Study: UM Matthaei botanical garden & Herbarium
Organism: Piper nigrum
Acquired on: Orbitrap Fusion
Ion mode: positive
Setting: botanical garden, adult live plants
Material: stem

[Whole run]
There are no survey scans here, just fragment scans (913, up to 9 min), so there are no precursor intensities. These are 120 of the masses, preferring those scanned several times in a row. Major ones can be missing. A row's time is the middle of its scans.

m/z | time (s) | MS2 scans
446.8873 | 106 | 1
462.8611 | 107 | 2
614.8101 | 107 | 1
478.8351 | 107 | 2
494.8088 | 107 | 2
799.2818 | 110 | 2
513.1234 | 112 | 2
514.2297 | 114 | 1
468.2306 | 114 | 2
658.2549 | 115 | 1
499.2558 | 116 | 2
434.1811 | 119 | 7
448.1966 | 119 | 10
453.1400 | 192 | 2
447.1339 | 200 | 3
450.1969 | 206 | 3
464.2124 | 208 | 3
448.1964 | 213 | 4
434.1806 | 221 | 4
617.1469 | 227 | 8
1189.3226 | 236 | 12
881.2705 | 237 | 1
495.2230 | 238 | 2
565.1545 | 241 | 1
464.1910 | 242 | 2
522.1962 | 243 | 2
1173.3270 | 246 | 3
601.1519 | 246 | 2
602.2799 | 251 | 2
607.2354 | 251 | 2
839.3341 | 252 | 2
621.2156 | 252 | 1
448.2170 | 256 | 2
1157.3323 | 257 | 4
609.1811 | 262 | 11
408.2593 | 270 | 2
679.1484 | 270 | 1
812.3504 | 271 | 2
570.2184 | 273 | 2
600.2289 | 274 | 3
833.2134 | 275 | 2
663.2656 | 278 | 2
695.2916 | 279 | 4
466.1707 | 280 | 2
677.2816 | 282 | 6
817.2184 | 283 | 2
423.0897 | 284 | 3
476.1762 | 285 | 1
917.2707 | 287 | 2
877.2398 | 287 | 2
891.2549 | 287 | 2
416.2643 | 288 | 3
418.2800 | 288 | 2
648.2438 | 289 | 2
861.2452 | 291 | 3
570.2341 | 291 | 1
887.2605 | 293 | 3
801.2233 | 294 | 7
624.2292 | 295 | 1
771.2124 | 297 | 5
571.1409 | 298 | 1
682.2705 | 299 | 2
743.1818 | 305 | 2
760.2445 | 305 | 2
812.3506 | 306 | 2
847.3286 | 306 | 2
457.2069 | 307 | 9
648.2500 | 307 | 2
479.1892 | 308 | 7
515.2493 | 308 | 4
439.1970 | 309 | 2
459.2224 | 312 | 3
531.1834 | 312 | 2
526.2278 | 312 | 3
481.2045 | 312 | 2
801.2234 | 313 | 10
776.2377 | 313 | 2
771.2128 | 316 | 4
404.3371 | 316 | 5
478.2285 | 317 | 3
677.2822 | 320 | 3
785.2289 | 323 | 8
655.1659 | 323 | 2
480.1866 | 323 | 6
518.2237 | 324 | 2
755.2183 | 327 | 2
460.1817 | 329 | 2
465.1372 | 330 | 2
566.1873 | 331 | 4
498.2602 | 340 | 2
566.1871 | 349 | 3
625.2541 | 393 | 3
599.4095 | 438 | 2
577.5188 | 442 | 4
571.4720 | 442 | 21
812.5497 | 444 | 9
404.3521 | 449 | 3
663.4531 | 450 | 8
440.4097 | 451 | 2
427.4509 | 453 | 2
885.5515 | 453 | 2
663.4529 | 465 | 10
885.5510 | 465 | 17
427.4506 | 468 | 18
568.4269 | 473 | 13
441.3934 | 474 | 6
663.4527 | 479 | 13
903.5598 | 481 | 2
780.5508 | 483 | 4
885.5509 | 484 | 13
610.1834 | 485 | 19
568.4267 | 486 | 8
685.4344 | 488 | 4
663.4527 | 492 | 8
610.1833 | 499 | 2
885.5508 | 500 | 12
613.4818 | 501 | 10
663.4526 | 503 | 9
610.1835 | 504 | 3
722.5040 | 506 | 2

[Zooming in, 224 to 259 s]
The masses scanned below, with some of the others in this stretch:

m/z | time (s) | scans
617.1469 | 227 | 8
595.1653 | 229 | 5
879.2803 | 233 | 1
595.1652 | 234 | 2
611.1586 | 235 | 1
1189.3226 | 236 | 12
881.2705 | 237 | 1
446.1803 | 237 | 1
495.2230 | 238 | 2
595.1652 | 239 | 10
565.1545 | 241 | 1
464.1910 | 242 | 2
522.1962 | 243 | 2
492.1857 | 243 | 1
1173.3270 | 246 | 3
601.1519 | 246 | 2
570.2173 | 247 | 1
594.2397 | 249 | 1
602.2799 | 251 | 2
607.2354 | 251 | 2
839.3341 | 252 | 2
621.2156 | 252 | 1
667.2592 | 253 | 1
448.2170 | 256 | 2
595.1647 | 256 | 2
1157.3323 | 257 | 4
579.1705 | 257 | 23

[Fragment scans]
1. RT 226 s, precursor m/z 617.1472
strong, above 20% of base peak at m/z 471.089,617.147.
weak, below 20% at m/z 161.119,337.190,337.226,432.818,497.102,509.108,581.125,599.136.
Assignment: Ion C27H30NaO15+, likely [M+Na]+ of C27H30O15; structure open. Class: Flavonoids.
Peak formulas, by exact mass:
  m/z 617.147 precursor
  m/z 599.136 C27H28NaO14+ loss of H2O
  m/z 471.089 C21H20NaO11+

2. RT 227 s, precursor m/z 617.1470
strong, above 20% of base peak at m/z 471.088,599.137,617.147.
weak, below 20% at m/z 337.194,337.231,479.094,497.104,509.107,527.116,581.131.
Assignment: Ion C27H30NaO15+, likely [M+Na]+ of C27H30O15; structure open. Class: Flavonoids.
Peak formulas, by exact mass:
  m/z 617.147 precursor
  m/z 599.137 C27H28NaO14+ loss of H2O
  m/z 527.116 C24H24NaO12+ loss of C3H6O3
  m/z 497.104 C23H22NaO11+
  m/z 479.094 C23H20NaO10+
  m/z 471.088 C21H20NaO11+

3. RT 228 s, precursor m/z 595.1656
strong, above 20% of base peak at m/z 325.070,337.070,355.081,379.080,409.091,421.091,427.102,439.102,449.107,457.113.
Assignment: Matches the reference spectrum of Vicenin 2. Formula C27H30O15, ion [M+H]+, structure O=c1cc(-c2ccc(O)cc2)oc2c(C3OC(CO)C(O)C(O)C3O)c(O)c(C3OC(CO)C(O)C(O)C3O)c(O)c12.
Peak formulas, by exact mass:
  m/z 457.113 C23H21O10+
  m/z 427.102 C22H19O9+
  m/z 355.081 C19H15O7+
  m/z 337.070 C19H13O6+
  m/z 325.070 C18H13O6+

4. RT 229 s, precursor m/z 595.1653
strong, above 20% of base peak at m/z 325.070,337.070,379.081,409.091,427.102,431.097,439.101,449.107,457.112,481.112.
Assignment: Ion formula C27H31O15+; adduct and structure open.
Peak formulas, by exact mass:
  m/z 481.112 C25H21O10+
  m/z 457.112 C23H21O10+
  m/z 449.107 C21H21O11+
  m/z 431.097 C21H19O10+
  m/z 427.102 C22H19O9+
  m/z 337.070 C19H13O6+
  m/z 325.070 C18H13O6+

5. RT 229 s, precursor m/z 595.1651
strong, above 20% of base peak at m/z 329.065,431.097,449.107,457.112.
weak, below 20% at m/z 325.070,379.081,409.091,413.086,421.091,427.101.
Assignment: Ion formula C27H31O15+; adduct and structure open.
Peak formulas, by exact mass:
  m/z 457.112 C23H21O10+
  m/z 449.107 C21H21O11+
  m/z 431.097 C21H19O10+
  m/z 427.101 C22H19O9+
  m/z 413.086 C21H17O9+
  m/z 329.065 C17H13O7+
  m/z 325.070 C18H13O6+

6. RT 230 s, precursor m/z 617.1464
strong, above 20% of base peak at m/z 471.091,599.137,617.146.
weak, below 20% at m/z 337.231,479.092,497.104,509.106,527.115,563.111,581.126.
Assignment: Ion C27H30NaO15+, likely [M+Na]+ of C27H30O15; structure open. Class: Flavonoids.
Peak formulas, by exact mass:
  m/z 617.146 precursor
  m/z 599.137 C27H28NaO14+ loss of H2O
  m/z 527.115 C24H24NaO12+ loss of C3H6O3
  m/z 497.104 C23H22NaO11+
  m/z 471.091 C21H20NaO11+
Possible structures for C27H30O15 [M+Na]+ (probability):
  CC1OC(Oc2cc(-c3cc(=O)c4c(O)c(C5OC(CO)C(O)C(O)C5O)c(O)cc4o3)ccc2O)C(O)C(O)C1O (in silico) 16%
  something else 84%

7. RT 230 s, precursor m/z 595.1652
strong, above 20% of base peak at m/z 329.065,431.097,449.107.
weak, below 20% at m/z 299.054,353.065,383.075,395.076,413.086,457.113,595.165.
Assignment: Ion formula C27H31O15+; adduct and structure open.
Peak formulas, by exact mass:
  m/z 595.165 precursor
  m/z 449.107 C21H21O11+
  m/z 431.097 C21H19O10+
  m/z 413.086 C21H17O9+
  m/z 383.075 C20H15O8+
  m/z 353.065 C19H13O7+
  m/z 329.065 C17H13O7+
  m/z 299.054 C16H11O6+

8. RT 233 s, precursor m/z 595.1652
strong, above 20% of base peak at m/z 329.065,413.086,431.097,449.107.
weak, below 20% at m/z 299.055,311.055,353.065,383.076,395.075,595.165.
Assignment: Ion formula C27H31O15+; adduct and structure open.
Peak formulas, by exact mass:
  m/z 595.165 precursor
  m/z 449.107 C21H21O11+
  m/z 431.097 C21H19O10+
  m/z 413.086 C21H17O9+
  m/z 383.076 C20H15O8+
  m/z 353.065 C19H13O7+
  m/z 329.065 C17H13O7+
  m/z 299.055 C16H11O6+

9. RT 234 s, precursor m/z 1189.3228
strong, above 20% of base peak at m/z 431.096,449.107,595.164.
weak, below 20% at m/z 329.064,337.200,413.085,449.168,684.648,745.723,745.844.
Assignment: Ion formula C54H61O30+; adduct and structure open.
Peak formulas, by exact mass:
  m/z 449.168 C19H29O12+
  m/z 449.107 C21H21O11+
  m/z 431.096 C21H19O10+
  m/z 413.085 C21H17O9+
  m/z 329.064 C17H13O7+

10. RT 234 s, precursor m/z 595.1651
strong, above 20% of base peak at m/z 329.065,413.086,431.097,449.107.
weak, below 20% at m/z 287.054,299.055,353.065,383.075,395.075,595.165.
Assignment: Ion formula C27H31O15+; adduct and structure open.
Peak formulas, by exact mass:
  m/z 595.165 precursor
  m/z 449.107 C21H21O11+
  m/z 431.097 C21H19O10+
  m/z 413.086 C21H17O9+
  m/z 383.075 C20H15O8+
  m/z 353.065 C19H13O7+
  m/z 329.065 C17H13O7+
  m/z 299.055 C16H11O6+

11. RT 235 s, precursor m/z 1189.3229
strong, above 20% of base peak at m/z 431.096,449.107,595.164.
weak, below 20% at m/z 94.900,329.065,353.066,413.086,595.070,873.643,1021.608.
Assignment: Ion formula C54H61O30+; adduct and structure open.
Peak formulas, by exact mass:
  m/z 449.107 C21H21O11+
  m/z 431.096 C21H19O10+
  m/z 413.086 C21H17O9+
  m/z 353.066 C19H13O7+
  m/z 329.065 C17H13O7+

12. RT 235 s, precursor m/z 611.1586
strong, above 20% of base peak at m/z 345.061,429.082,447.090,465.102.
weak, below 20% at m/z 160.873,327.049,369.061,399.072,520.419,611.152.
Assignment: Best ion formula, uncertain: C27H31O16+.
Peak formulas, by exact mass:
  m/z 465.102 C21H21O12+
  m/z 447.090 C21H19O11+
  m/z 429.082 C21H17O10+
  m/z 399.072 C20H15O9+
  m/z 369.061 C19H13O8+
  m/z 345.061 C17H13O8+
  m/z 327.049 C17H11O7+

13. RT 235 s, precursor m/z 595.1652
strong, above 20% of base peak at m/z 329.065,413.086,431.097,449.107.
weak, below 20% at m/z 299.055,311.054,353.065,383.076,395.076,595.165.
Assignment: Ion formula C27H31O15+; adduct and structure open.
Peak formulas, by exact mass:
  m/z 595.165 precursor
  m/z 449.107 C21H21O11+
  m/z 431.097 C21H19O10+
  m/z 413.086 C21H17O9+
  m/z 383.076 C20H15O8+
  m/z 353.065 C19H13O7+
  m/z 329.065 C17H13O7+
  m/z 299.055 C16H11O6+

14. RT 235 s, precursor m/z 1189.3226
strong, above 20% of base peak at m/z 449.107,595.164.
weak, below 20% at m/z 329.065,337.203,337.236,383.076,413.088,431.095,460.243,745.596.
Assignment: Ion C54H61O30+, likely [2M+H]+ of C27H30O15; structure open. Another ion of the same compound would help confirm this.
Peak formulas, by exact mass:
  m/z 449.107 C21H21O11+
  m/z 413.088 C21H17O9+
  m/z 337.236 C20H33O4+
  m/z 329.065 C17H13O7+

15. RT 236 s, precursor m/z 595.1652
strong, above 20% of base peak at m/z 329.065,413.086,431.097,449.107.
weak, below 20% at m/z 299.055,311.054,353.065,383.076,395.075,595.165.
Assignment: Ion formula C27H31O15+; adduct and structure open.
Peak formulas, by exact mass:
  m/z 595.165 precursor
  m/z 449.107 C21H21O11+
  m/z 431.097 C21H19O10+
  m/z 413.086 C21H17O9+
  m/z 383.076 C20H15O8+
  m/z 353.065 C19H13O7+
  m/z 329.065 C17H13O7+
  m/z 311.054 C17H11O6+
  m/z 299.055 C16H11O6+

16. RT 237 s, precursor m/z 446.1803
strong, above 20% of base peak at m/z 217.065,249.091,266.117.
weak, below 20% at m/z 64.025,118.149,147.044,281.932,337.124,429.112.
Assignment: Ion C23H28NO8+, likely [M+H]+ of C23H27NO8; structure open. Class: Aporphines.
Peak formulas, by exact mass:
  m/z 266.117 C17H16NO2+
  m/z 249.091 C17H13O2+
  m/z 217.065 C16H9O+
  m/z 147.044 C9H7O2+

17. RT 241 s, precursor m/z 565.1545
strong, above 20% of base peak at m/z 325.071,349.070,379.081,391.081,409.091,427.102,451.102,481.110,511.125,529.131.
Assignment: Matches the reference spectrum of Isoschaftoside. Formula C26H28O14, ion [M+H]+, structure O=c1cc(-c2ccc(O)cc2)oc2c(C3OC(CO)C(O)C(O)C3O)c(O)c(C3OCC(O)C(O)C3O)c(O)c12. The isomer Schaftoside (O=c1cc(-c2ccc(O)cc2)oc2c(C3OCC(O)C(O)C3O)c(O)c(C3OC(CO)C(O)C(O)C3O)c(O)c12) fits about as well.
Peak formulas, by exact mass:
  m/z 511.125 C26H23O11+ loss of 3 H2O
  m/z 451.102 C24H19O9+
  m/z 427.102 C22H19O9+
  m/z 325.071 C18H13O6+

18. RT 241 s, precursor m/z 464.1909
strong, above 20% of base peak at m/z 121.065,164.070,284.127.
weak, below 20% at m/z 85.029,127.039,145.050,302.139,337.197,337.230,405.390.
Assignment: Best ion formula, uncertain: C23H30NO9+. A better scan would help confirm this.
Peak formulas, by exact mass:
  m/z 302.139 C17H20NO4+
  m/z 284.127 C14H20O6+•
  m/z 164.070 C9H10NO2+
  m/z 121.065 C8H9O+
  m/z 85.029 C4H5O2+

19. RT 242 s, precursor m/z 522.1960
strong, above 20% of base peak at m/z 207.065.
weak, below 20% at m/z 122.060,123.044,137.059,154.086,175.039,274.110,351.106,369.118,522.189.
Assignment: Ion C25H32NO11+, likely [M+H]+ of C25H31NO11; structure open.
Peak formulas, by exact mass:
  m/z 351.106 C17H19O8+
  m/z 207.065 C11H11O4+
  m/z 175.039 C10H7O3+
  m/z 154.086 C8H12NO2+
  m/z 137.059 C8H9O2+
Possible structures for C25H31NO11 [M+H]+ (probability):
  COc1cc(C=CC(=O)OCC2OC(Oc3cc(CCN)ccc3O)C(O)C(O)C2O)cc(OC)c1O (in silico) 13%
  something else 87%

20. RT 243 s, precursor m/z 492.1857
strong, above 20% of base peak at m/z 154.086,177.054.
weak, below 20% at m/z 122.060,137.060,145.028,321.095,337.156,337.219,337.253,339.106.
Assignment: Ion C24H30NO10+, likely [M+H]+ of C24H29NO10; structure open.
Peak formulas, by exact mass:
  m/z 339.106 C16H19O8+
  m/z 177.054 C10H9O3+
  m/z 154.086 C8H12NO2+
  m/z 145.028 C9H5O2+
  m/z 137.060 C8H9O2+
  m/z 122.060 C7H8NO+

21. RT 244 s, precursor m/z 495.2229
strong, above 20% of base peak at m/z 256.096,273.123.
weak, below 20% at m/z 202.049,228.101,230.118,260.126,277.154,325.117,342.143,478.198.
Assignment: Tentative formulas, best first: C26H31N4O6+, score 0.19.

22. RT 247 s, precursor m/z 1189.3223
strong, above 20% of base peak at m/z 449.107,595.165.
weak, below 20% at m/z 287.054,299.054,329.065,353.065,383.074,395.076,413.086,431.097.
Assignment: Ion formula C54H61O30+; adduct and structure open.
Peak formulas, by exact mass:
  m/z 449.107 C21H21O11+
  m/z 431.097 C21H19O10+
  m/z 413.086 C21H17O9+
  m/z 329.065 C17H13O7+

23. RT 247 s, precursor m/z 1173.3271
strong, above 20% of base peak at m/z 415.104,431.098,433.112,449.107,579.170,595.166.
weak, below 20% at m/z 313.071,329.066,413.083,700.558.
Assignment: Best ion formula, uncertain: C72H53O16+. Another ion of the same compound would help confirm this.
Peak formulas, by exact mass:
  m/z 449.107 C21H21O11+
  m/z 433.112 C21H21O10+
  m/z 431.098 C21H19O10+
  m/z 415.104 C21H19O9+
  m/z 329.066 C17H13O7+
  m/z 313.071 C17H13O6+

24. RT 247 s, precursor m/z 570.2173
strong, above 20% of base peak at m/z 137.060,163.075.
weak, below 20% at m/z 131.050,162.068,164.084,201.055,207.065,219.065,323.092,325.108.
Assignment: Ion C26H36NO13+, likely [M+NH4]+ of C26H32O13; structure open.
Peak formulas, by exact mass:
  m/z 219.065 C12H11O4+
  m/z 207.065 C11H11O4+
  m/z 201.055 C12H9O3+
  m/z 163.075 C10H11O2+
  m/z 137.060 C8H9O2+
  m/z 131.050 C9H7O+

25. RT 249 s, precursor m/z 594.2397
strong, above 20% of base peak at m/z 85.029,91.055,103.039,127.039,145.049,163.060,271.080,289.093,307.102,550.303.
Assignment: Ion C25H40NO15+, likely [M+NH4]+ of C25H36O15; structure open. Class: Saccharolipids.
Peak formulas, by exact mass:
  m/z 307.102 C12H19O9+
  m/z 289.093 C12H17O8+
  m/z 271.080 C12H15O7+
  m/z 163.060 C6H11O5+
  m/z 145.049 C6H9O4+
  m/z 127.039 C6H7O3+
  m/z 103.039 C4H7O3+
  m/z 91.055 C7H7+
  m/z 85.029 C4H5O2+

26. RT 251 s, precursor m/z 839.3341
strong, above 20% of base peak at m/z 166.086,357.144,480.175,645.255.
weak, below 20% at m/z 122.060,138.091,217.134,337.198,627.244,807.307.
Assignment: Ion C41H51N4O15+, likely [M+H]+ of C41H50N4O15; structure open.
Peak formulas, by exact mass:
  m/z 807.307 C40H47N4O14+ loss of CH4O
  m/z 480.175 C25H26N3O7+
  m/z 357.144 C19H21N2O5+
  m/z 337.198 C14H29N2O7+
  m/z 217.134 C13H17N2O+
  m/z 166.086 C9H12NO2+
  m/z 138.091 C8H12NO+
  m/z 122.060 C7H8NO+
Possible structures for C41H50N4O15 [M+H]+ (probability):
  Ep-PxB-2, COC(=O)C1C(=O)c2c([nH]c(Cc3[nH]c(C=O)c(C)c3CCOC3OC(CO)C(O)C(O)C3O)c2C)C1c1[nH]c(C=C2NC(=O)C(C(O)CO)=C2C)c(C)c1CCC(=O)O 11%
  something else 89%

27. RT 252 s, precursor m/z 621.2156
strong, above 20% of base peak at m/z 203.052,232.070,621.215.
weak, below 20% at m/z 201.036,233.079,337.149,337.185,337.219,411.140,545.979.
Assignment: Ion C28H38NaO14+, likely [M+Na]+ of C28H38O14; structure open.
Peak formulas, by exact mass:
  m/z 621.215 precursor
  m/z 411.140 C21H24NaO7+
  m/z 337.185 C15H29O8+
  m/z 233.079 C11H14NaO4+
  m/z 232.070 C11H13NaO4+•
  m/z 203.052 C6H12NaO6+
  m/z 201.036 C6H10NaO6+
Possible structures for C28H38O14 [M+Na]+ (probability):
  COc1cc(C(OC2OC(CO)C(O)C(O)C2O)C(CO)Oc2c(OC)cc(C=CCO)cc2OC)cc(OC)c1O 49%
  COc1cc(C(O)C(COC2OC(CO)C(O)C(O)C2O)Oc2c(OC)cc(CC=CO)cc2OC)cc(OC)c1O 10%
  COc1cc(C(O)C(COC2C(O)OC(CO)C(O)C2O)Oc2c(OC)cc(C=CCO)cc2OC)cc(OC)c1O 4%
  something else 37%

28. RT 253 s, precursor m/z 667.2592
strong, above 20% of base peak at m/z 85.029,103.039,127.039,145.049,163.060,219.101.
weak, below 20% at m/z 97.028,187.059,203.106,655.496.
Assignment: Ion C32H43O15+, likely [M+H]+ of C32H42O15; structure open.
Peak formulas, by exact mass:
  m/z 219.101 C13H15O3+
  m/z 203.106 C13H15O2+
  m/z 163.060 C6H11O5+
  m/z 145.049 C6H9O4+
  m/z 127.039 C6H7O3+
  m/z 103.039 C4H7O3+
  m/z 97.028 C5H5O2+
  m/z 85.029 C4H5O2+
Possible structures for C32H42O15 [M+H]+ (probability):
  COc1cc(C2c3cc(O)c(OC)cc3CC(CO)C2COC2OC(COC(=O)CC(C)(O)CC(=O)O)C(O)C(O)C2O)ccc1O (in silico) 14%
  COc1cc(C2OCC(Cc3ccc(OC4OC(COC(=O)CC(C)(O)CC(=O)O)C(O)C(O)C4O)c(OC)c3)C2CO)ccc1O (in silico) 4%
  something else 82%

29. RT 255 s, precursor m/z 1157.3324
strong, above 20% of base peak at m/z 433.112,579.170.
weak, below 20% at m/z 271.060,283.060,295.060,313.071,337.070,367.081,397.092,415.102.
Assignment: Ion formula C54H61O28+; adduct and structure open. Class: Flavonoids.
Peak formulas, by exact mass:
  m/z 433.112 C21H21O10+
  m/z 415.102 C21H19O9+
  m/z 397.092 C21H17O8+
  m/z 367.081 C20H15O7+
  m/z 313.071 C17H13O6+

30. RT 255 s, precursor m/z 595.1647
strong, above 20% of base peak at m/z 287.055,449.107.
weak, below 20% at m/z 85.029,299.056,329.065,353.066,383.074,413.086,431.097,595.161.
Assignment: Ion formula C27H31O15+; adduct and structure open. Class: Flavonoids.
Peak formulas, by exact mass:
  m/z 595.161 precursor
  m/z 449.107 C21H21O11+
  m/z 431.097 C21H19O10+
  m/z 413.086 C21H17O9+
  m/z 329.065 C17H13O7+
  m/z 287.055 C15H11O6+

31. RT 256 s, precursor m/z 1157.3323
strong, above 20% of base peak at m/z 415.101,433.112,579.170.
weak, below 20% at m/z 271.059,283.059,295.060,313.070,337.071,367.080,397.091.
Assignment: Ion formula C54H61O28+; adduct and structure open. Class: Flavonoids.
Peak formulas, by exact mass:
  m/z 433.112 C21H21O10+
  m/z 415.101 C21H19O9+
  m/z 397.091 C21H17O8+
  m/z 313.070 C17H13O6+

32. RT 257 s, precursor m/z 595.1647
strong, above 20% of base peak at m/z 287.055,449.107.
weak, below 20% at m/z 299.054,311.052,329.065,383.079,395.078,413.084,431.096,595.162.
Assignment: Ion formula C27H31O15+; adduct and structure open. Class: Flavonoids.
Peak formulas, by exact mass:
  m/z 595.162 precursor
  m/z 449.107 C21H21O11+
  m/z 431.096 C21H19O10+
  m/z 329.065 C17H13O7+
  m/z 287.055 C15H11O6+

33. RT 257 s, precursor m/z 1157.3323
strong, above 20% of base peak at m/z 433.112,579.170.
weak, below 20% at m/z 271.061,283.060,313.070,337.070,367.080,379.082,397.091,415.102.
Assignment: Ion formula C54H61O28+; adduct and structure open.
Peak formulas, by exact mass:
  m/z 433.112 C21H21O10+
  m/z 415.102 C21H19O9+
  m/z 397.091 C21H17O8+
  m/z 313.070 C17H13O6+

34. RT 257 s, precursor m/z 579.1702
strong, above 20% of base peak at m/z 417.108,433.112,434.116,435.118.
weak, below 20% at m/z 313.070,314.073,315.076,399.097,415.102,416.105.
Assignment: Ion formula C27H31O14+; adduct and structure open. Much of the strong signal is not assigned to this ion.

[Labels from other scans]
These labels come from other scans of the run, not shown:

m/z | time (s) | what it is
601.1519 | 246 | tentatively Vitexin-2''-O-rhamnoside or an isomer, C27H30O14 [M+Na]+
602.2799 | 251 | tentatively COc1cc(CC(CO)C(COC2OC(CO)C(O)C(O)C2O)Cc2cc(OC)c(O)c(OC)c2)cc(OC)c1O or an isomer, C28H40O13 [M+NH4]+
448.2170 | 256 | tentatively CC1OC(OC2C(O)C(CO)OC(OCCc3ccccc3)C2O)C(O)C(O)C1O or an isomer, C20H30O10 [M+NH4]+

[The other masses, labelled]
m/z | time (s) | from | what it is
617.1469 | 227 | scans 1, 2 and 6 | probably C27H30O15 [M+Na]+
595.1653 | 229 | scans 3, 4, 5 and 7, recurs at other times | putatively Vicenin 2, C27H30O15 [M+H]+ (perhaps background, or a peak's tail)
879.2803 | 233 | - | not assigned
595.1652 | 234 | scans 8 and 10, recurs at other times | C27H31O15+ (perhaps background, or a peak's tail)
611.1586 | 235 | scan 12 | tentatively C27H31O16+
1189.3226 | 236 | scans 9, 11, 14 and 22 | probably C27H30O15 [2M+H]+
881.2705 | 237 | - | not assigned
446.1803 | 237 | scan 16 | probably C23H27NO8 [M+H]+
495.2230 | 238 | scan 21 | not assigned
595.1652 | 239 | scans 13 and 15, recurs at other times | C27H31O15+ (perhaps background, or a peak's tail)
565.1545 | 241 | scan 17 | putatively Isoschaftoside or an isomer, C26H28O14 [M+H]+
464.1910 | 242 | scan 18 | tentatively C23H30NO9+
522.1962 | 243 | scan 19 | probably C25H31NO11 [M+H]+
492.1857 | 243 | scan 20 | probably C24H29NO10 [M+H]+
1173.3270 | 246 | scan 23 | tentatively C72H53O16+
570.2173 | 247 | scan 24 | probably C26H32O13 [M+NH4]+
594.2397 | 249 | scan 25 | probably C25H36O15 [M+NH4]+
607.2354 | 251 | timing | probably [M+Na]+ of the molecule that gives 602.2799 (C28H40O13)
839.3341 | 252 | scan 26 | probably C41H50N4O15 [M+H]+
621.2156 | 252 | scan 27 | probably C28H38O14 [M+Na]+
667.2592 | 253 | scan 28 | probably C32H42O15 [M+H]+
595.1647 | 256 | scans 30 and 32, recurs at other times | C27H31O15+ (perhaps background, or a peak's tail)
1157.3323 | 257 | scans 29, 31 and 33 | C54H61O28+
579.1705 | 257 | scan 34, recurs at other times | probably C27H31O14+ (the spectrum may be mixed) (perhaps background, or a peak's tail)

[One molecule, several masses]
- At 251 s, 2 masses probably come from one molecule, tentatively COc1cc(CC(CO)C(COC2OC(CO)C(O)C(O)C2O)Cc2cc(OC)c(O)c(OC)c2)cc(OC)c1O or an isomer (C28H40O13): 602.2799 [M+NH4]+ and 607.2354 [M+Na]+.